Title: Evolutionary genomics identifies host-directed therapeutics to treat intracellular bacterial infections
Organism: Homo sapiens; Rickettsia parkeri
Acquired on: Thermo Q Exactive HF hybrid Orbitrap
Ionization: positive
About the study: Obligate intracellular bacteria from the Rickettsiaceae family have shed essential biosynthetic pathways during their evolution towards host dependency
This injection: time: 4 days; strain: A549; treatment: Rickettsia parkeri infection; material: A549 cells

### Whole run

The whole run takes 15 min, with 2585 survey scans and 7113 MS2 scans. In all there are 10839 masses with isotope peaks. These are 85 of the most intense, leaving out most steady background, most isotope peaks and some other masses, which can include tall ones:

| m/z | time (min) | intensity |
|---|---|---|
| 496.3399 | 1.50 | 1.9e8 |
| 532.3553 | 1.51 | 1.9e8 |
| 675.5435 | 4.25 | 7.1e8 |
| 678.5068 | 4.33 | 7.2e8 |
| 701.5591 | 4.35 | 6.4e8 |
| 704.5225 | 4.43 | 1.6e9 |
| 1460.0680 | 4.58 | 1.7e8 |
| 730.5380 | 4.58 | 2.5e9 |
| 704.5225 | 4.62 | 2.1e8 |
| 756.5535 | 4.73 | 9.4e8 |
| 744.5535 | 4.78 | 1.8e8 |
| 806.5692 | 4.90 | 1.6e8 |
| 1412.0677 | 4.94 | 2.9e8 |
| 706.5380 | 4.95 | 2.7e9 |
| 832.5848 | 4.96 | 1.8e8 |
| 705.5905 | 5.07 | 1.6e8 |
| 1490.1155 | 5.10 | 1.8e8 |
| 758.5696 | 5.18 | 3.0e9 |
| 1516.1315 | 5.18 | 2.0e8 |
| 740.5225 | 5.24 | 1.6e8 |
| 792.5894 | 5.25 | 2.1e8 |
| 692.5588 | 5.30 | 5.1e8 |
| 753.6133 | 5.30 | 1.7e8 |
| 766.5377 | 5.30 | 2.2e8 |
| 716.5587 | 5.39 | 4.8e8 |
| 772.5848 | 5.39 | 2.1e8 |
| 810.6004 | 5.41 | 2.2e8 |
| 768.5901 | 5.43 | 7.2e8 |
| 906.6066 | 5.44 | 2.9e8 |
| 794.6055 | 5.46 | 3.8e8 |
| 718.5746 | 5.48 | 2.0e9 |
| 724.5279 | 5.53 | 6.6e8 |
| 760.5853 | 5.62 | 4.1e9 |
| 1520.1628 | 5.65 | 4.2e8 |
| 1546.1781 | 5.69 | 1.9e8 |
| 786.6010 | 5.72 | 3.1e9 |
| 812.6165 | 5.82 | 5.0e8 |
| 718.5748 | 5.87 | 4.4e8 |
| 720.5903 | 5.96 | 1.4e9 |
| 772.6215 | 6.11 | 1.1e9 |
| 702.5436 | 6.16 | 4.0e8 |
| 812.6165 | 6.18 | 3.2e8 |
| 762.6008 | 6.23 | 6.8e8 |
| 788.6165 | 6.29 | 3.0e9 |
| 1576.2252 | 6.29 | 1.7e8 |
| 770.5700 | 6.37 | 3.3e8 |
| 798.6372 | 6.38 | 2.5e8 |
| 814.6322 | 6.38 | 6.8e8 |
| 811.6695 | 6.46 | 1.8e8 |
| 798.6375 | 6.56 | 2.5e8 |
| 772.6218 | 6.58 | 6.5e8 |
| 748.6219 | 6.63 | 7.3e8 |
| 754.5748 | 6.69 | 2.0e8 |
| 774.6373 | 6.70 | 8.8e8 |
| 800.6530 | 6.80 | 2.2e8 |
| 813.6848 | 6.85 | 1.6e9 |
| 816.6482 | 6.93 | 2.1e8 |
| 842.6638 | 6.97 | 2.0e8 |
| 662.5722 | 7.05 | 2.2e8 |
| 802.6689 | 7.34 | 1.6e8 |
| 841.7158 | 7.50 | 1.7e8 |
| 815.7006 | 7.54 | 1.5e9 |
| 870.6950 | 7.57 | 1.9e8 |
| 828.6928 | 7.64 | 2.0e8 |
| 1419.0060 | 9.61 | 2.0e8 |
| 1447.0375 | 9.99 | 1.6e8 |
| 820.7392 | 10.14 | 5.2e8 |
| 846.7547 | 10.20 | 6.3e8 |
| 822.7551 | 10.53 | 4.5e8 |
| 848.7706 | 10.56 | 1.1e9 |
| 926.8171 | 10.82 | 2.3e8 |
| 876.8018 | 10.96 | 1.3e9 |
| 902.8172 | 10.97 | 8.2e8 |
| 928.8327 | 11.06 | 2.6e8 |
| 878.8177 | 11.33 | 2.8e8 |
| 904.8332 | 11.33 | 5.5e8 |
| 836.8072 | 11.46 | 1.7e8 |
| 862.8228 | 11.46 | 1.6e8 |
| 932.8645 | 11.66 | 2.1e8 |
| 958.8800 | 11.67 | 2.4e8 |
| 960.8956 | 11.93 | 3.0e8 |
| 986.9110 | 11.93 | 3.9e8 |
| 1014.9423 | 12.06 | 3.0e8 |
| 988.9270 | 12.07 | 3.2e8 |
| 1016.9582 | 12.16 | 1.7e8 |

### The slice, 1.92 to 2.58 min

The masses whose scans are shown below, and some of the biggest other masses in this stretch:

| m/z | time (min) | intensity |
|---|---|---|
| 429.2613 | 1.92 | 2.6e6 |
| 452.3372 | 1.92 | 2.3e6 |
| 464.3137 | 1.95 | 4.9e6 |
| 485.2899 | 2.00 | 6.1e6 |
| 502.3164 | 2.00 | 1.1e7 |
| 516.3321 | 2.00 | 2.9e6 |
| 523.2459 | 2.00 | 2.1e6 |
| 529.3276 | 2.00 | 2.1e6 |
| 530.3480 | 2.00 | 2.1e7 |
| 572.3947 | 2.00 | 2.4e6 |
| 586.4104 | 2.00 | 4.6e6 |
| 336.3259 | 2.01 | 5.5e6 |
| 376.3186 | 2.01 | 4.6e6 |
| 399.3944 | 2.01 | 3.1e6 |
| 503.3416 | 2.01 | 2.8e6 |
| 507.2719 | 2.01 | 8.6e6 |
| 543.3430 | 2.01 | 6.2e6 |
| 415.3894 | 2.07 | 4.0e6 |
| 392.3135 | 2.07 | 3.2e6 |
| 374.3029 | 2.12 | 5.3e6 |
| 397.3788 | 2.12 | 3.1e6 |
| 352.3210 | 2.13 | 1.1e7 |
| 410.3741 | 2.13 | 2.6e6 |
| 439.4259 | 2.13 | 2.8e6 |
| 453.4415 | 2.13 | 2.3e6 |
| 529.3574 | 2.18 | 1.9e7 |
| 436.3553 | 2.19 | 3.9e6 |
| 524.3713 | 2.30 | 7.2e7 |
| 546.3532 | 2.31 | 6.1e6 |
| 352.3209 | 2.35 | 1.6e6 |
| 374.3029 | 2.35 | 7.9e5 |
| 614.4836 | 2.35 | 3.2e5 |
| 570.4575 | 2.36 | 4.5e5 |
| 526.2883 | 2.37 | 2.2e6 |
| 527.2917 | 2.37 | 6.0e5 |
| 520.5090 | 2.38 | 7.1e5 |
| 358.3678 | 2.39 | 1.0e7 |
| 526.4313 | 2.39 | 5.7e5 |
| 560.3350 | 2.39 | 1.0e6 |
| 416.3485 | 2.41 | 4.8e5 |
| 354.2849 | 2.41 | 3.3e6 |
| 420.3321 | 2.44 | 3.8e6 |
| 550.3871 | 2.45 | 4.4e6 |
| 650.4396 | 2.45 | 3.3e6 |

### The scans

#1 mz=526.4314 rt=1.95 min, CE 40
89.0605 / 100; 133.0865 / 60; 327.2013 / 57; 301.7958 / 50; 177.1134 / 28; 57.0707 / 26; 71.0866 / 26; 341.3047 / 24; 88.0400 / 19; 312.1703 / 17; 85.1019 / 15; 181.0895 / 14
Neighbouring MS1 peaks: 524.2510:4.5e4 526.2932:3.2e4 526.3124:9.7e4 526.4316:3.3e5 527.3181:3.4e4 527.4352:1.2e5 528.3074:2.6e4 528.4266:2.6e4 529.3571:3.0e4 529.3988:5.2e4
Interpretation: Likely formula C27H56O8 ([M+NH4]+, ion C27H60NO8+).
Candidates for C27H56O8 [M+NH4]+, with the chance of each:
CCCCCCCCCCCCCOCCOCCOCCOCCOCCOCCOCCO, p=26%
CCCCCCCCCCCC(C)OCCOCCOCCOCCOCCOCCOCCO (in silico), p=6%
not listed, p=68%
Peaks:
57.0707: C4H9+
71.0866: C5H11+
85.1019: C6H13+

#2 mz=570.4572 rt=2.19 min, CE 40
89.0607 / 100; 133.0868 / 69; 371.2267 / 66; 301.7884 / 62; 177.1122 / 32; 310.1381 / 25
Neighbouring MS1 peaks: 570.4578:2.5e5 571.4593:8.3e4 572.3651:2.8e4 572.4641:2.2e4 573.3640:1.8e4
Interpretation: Likely formula C29H60O9 ([M+NH4]+, ion C29H64NO9+).

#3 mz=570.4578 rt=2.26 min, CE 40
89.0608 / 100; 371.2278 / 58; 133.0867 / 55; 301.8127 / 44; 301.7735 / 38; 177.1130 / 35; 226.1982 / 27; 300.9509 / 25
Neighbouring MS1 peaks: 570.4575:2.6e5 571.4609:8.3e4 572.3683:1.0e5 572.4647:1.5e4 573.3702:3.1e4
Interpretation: The ion is C29H64NO9+. This scan alone may not settle the call.

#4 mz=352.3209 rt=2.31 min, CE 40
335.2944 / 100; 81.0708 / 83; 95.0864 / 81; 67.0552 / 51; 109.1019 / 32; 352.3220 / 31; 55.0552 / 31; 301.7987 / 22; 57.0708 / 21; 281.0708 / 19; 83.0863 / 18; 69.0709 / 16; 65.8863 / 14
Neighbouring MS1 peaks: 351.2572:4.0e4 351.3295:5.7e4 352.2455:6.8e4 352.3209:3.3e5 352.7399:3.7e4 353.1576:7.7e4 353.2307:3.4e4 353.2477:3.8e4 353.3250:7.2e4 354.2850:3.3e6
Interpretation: The ion is C22H42NO2+.
Peaks:
55.0552: C4H7+
57.0708: C4H9+
67.0552: C5H7+
69.0709: C5H9+
81.0708: C6H9+
83.0863: C6H11+
95.0864: C7H11+
109.1019: C8H13+
352.3220: C22H42NO2+ precursor

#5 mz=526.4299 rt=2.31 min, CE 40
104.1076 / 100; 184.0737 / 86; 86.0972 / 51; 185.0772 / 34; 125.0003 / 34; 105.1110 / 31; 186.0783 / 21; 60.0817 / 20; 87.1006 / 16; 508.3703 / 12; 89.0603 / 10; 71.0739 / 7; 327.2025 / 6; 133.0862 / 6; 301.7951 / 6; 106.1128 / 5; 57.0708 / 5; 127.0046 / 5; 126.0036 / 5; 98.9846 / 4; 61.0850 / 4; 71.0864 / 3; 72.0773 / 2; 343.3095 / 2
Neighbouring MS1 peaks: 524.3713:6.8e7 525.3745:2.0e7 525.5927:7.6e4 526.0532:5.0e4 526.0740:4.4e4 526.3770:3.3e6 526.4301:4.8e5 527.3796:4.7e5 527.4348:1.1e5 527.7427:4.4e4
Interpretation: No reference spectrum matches. Formula: undetermined. Small ions: 104.1076 C5H14NO+, 89.0603 C4H9O2+, 86.0972 C5H12N+, 60.0817 C3H10N+. The spectrum may be mixed.

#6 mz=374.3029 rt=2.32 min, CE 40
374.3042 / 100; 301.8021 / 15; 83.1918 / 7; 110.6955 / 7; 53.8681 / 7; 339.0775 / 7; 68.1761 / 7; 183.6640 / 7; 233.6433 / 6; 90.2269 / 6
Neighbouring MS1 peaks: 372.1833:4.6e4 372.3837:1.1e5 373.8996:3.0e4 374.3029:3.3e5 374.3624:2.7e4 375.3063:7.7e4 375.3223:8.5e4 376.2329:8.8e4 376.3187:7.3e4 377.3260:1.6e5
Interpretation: The ion is C22H41NNaO2+. Another ion of the same compound would help confirm this.

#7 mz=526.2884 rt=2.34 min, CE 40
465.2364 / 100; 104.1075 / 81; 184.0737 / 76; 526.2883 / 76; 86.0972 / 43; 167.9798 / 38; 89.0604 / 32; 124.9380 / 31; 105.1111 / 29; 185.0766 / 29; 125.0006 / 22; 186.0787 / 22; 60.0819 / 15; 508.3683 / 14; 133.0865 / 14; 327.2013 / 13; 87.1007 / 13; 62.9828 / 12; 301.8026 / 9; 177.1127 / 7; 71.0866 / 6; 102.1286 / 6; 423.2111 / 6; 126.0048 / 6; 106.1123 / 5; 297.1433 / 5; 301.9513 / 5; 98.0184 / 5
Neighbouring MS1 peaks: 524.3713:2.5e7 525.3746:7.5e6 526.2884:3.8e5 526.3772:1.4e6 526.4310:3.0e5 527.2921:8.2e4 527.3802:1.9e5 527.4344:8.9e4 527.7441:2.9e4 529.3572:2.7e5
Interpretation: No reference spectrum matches. Formula: undetermined. Small ions: 133.0865 C6H13O3+, 104.1075 C5H14NO+, 102.1286 C6H16N+, 89.0604 C4H9O2+, 86.0972 C5H12N+. The spectrum may be mixed.

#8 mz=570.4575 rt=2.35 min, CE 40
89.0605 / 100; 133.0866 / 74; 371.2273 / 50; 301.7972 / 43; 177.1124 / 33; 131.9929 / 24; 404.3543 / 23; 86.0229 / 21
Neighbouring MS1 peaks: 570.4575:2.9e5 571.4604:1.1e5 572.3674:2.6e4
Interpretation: The ion is C29H64NO9+.
Peaks:
89.0605: C4H9O2+
133.0866: C6H13O3+
177.1124: C8H17O4+

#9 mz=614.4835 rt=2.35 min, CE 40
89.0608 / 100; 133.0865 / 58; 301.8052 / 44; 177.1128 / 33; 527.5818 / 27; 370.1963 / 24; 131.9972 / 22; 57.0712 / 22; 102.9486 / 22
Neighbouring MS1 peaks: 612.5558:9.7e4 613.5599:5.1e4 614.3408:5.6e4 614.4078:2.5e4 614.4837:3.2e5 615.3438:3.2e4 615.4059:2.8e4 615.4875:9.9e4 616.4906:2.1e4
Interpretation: Likely formula C31H64O10 ([M+NH4]+, ion C31H68NO10+).
Candidates for C31H64O10 [M+NH4]+, with the chance of each:
CCCCCCCCCCCCCOCCOCCOCCOCCOCCOCCOCCOCCOCCO, p=43%
CCCCCCCOCCOCCOCCOCCOCCOCCOCCOCCOCCOCCCCCC, p=7%
not listed, p=50%
Peaks:
57.0712: C4H9+
89.0608: C4H9O2+
133.0865: C6H13O3+
177.1128: C8H17O4+

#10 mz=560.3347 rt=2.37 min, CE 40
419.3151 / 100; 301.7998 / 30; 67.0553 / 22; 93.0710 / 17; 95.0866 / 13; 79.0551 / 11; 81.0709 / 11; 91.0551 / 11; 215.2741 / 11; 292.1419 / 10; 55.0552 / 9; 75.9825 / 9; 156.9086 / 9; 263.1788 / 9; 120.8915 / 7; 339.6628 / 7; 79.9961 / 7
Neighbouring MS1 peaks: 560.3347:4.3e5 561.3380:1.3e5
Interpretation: Tentative composition C28H51NO8P+. This scan alone may not settle the call.

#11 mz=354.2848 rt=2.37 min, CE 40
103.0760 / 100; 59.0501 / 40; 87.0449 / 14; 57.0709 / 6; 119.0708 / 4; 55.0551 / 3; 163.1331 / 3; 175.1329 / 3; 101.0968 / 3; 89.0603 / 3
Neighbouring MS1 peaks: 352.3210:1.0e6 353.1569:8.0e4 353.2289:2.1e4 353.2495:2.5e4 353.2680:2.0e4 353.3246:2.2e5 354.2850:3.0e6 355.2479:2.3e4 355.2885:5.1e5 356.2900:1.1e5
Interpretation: Likely formula C17H36O6 ([M+NH4]+, ion C17H40NO6+).
Candidates for C17H36O6 [M+NH4]+, with the chance of each:
CCCCOCCOCCOCOCCOCCOCCCC, p=38%
not listed, p=62%
Peaks:
57.0709: C4H9+
59.0501: C3H7O+
87.0449: C4H7O2+
103.0760: C5H11O2+

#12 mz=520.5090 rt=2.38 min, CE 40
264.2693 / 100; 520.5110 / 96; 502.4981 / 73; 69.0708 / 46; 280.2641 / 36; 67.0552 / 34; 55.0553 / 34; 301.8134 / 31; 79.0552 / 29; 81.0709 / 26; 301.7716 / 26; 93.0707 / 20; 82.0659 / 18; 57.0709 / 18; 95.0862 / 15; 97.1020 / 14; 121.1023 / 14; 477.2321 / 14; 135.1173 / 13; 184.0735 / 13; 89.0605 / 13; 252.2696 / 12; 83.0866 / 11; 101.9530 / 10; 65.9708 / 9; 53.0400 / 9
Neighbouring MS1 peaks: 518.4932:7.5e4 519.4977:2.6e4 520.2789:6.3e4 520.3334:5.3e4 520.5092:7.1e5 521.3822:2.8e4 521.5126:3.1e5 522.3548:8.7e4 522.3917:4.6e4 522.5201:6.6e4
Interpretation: Lipid: Cer 18:1;O2/16:0 (C34H67NO3, [M+H-H2O]+). Double-bond positions are not determined.
Peaks:
55.0553: C4H7+
57.0709: C4H9+
67.0552: C5H7+
69.0708: C5H9+
79.0552: C6H7+
81.0709: C6H9+
82.0659: C5H8N+
83.0866: C6H11+
93.0707: C7H9+
95.0862: C7H11+
97.1020: C7H13+
121.1023: C9H13+
135.1173: C10H15+
252.2696: C17H34N+
264.2693: C18H34N+
520.5110: C34H66NO2+ precursor

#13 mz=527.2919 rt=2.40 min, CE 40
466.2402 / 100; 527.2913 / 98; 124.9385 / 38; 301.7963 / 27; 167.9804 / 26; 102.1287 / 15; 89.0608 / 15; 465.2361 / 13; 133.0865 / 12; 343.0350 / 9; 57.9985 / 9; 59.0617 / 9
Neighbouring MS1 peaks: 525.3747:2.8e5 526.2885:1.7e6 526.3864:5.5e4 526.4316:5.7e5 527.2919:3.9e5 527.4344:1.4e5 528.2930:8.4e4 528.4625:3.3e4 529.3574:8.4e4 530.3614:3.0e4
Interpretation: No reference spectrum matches. Formula: undetermined. Small ions: 133.0865 C6H13O3+, 102.1287 C6H16N+, 89.0608 C4H9O2+.

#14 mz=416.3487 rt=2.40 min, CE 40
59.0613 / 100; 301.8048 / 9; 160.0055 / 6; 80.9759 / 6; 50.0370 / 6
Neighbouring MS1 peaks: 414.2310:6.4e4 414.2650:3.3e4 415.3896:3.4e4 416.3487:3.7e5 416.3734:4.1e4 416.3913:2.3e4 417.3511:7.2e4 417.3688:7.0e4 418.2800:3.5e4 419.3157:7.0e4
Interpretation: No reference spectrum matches. Formula candidates: C22H46N3O4+, score 0.37. Small ions: 59.0613 C2H7N2+.

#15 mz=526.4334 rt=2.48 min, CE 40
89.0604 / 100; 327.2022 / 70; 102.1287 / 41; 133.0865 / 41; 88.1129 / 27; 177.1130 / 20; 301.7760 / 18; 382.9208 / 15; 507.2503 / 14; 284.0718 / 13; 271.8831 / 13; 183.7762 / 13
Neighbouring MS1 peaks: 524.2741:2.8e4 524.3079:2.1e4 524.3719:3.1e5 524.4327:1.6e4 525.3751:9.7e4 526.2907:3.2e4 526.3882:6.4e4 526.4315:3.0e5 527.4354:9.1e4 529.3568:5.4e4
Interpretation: The ion is C27H60NO8+.

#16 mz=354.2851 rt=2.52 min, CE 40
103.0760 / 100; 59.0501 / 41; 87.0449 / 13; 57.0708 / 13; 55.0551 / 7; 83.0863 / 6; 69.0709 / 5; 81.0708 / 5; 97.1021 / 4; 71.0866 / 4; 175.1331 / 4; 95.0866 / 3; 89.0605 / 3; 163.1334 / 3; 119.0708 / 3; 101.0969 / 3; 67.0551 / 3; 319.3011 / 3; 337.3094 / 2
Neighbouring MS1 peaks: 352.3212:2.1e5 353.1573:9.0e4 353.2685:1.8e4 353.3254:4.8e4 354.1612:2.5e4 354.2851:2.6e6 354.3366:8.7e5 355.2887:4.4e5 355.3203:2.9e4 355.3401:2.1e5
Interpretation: Likely formula C17H36O6 ([M+NH4]+, ion C17H40NO6+).
Candidates for C17H36O6 [M+NH4]+, with the chance of each:
CCCCOCCOCCOCOCCOCCOCCCC, p=38%
not listed, p=62%
Peaks:
55.0551: C4H7+
57.0708: C4H9+
59.0501: C3H7O+
69.0709: C5H9+
71.0866: C5H11+
81.0708: C6H9+
83.0863: C6H11+
87.0449: C4H7O2+
97.1021: C7H13+
103.0760: C5H11O2+

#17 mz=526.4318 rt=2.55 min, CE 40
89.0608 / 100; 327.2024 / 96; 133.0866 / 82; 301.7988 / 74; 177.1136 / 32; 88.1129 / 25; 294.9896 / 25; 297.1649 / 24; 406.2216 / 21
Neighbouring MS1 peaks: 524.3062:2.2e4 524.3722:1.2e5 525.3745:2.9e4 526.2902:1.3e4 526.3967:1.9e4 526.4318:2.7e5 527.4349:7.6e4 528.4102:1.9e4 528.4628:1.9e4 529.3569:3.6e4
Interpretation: The ion is C27H60NO8+.
Peaks:
327.2024: C14H31O8+ (loss of C13H29N)

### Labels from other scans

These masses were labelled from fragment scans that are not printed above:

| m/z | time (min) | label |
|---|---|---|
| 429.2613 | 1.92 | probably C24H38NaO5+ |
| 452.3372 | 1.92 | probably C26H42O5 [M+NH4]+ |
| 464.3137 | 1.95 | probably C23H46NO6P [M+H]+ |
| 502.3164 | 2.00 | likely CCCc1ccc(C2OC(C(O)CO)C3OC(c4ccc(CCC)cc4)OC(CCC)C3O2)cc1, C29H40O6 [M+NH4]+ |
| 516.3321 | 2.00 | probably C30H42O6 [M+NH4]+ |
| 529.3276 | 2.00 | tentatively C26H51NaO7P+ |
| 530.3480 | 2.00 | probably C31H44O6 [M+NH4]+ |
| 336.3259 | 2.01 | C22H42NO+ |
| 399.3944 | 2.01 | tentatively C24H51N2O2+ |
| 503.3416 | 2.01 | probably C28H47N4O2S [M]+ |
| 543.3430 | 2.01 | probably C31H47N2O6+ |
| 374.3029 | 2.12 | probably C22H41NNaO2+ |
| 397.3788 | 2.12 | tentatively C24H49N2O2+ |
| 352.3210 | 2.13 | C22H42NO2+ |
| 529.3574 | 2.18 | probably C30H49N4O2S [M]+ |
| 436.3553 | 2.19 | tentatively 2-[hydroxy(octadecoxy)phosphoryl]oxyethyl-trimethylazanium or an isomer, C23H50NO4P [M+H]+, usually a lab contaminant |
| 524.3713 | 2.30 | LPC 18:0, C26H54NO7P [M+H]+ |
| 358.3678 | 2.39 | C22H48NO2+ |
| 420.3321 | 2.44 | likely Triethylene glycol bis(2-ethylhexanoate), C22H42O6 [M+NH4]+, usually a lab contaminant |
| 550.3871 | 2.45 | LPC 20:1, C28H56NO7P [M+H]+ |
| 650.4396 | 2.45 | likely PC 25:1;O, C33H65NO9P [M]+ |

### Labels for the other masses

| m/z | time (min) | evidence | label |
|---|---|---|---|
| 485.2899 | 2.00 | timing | probably [M+H]+ of the molecule that gives 502.3164 (C29H40O6) |
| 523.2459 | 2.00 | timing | probably [M+K]+ of the molecule that gives 502.3164 (C29H40O6) |
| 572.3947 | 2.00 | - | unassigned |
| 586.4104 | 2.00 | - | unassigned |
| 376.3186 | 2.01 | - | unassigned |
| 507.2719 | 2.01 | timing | probably [M+Na]+ of the molecule that gives 502.3164 (C29H40O6) |
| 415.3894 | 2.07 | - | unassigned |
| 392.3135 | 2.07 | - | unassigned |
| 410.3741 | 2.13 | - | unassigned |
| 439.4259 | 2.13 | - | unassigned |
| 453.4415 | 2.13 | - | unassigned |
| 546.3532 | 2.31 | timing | probably [M+Na]+ of the molecule that gives 524.3713 (LPC 18:0) |
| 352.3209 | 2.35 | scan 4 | C22H42NO2+ |
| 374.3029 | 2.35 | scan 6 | probably C22H41NNaO2+ |
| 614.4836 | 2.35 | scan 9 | probably C31H64O10 [M+NH4]+ |
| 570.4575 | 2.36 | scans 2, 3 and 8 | probably C29H60O9 [M+NH4]+ |
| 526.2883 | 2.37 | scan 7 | unassigned |
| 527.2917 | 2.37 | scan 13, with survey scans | probably an isotope peak of 526.2883 |
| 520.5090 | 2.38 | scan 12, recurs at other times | Cer 18:1;O2/16:0, C34H67NO3 [M+H-H2O]+ (perhaps background, or a peak's tail) |
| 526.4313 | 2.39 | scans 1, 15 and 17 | probably C27H56O8 [M+NH4]+ |
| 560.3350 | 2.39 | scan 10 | tentatively C28H51NO8P+ |
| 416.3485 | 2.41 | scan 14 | unassigned |
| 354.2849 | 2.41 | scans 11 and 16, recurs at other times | probably C17H36O6 [M+NH4]+ (perhaps background, or a peak's tail) |

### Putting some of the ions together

- At 2.00 min, 4 masses probably come from one molecule, likely CCCc1ccc(C2OC(C(O)CO)C3OC(c4ccc(CCC)cc4)OC(CCC)C3O2)cc1 (C29H40O6): 502.3164 [M+NH4]+, 485.2899 [M+H]+, 507.2719 [M+Na]+ and 523.2459 [M+K]+.
- At 2.30 min, 2 masses probably come from one molecule, LPC 18:0 (C26H54NO7P): 524.3713 [M+H]+ and 546.3532 [M+Na]+.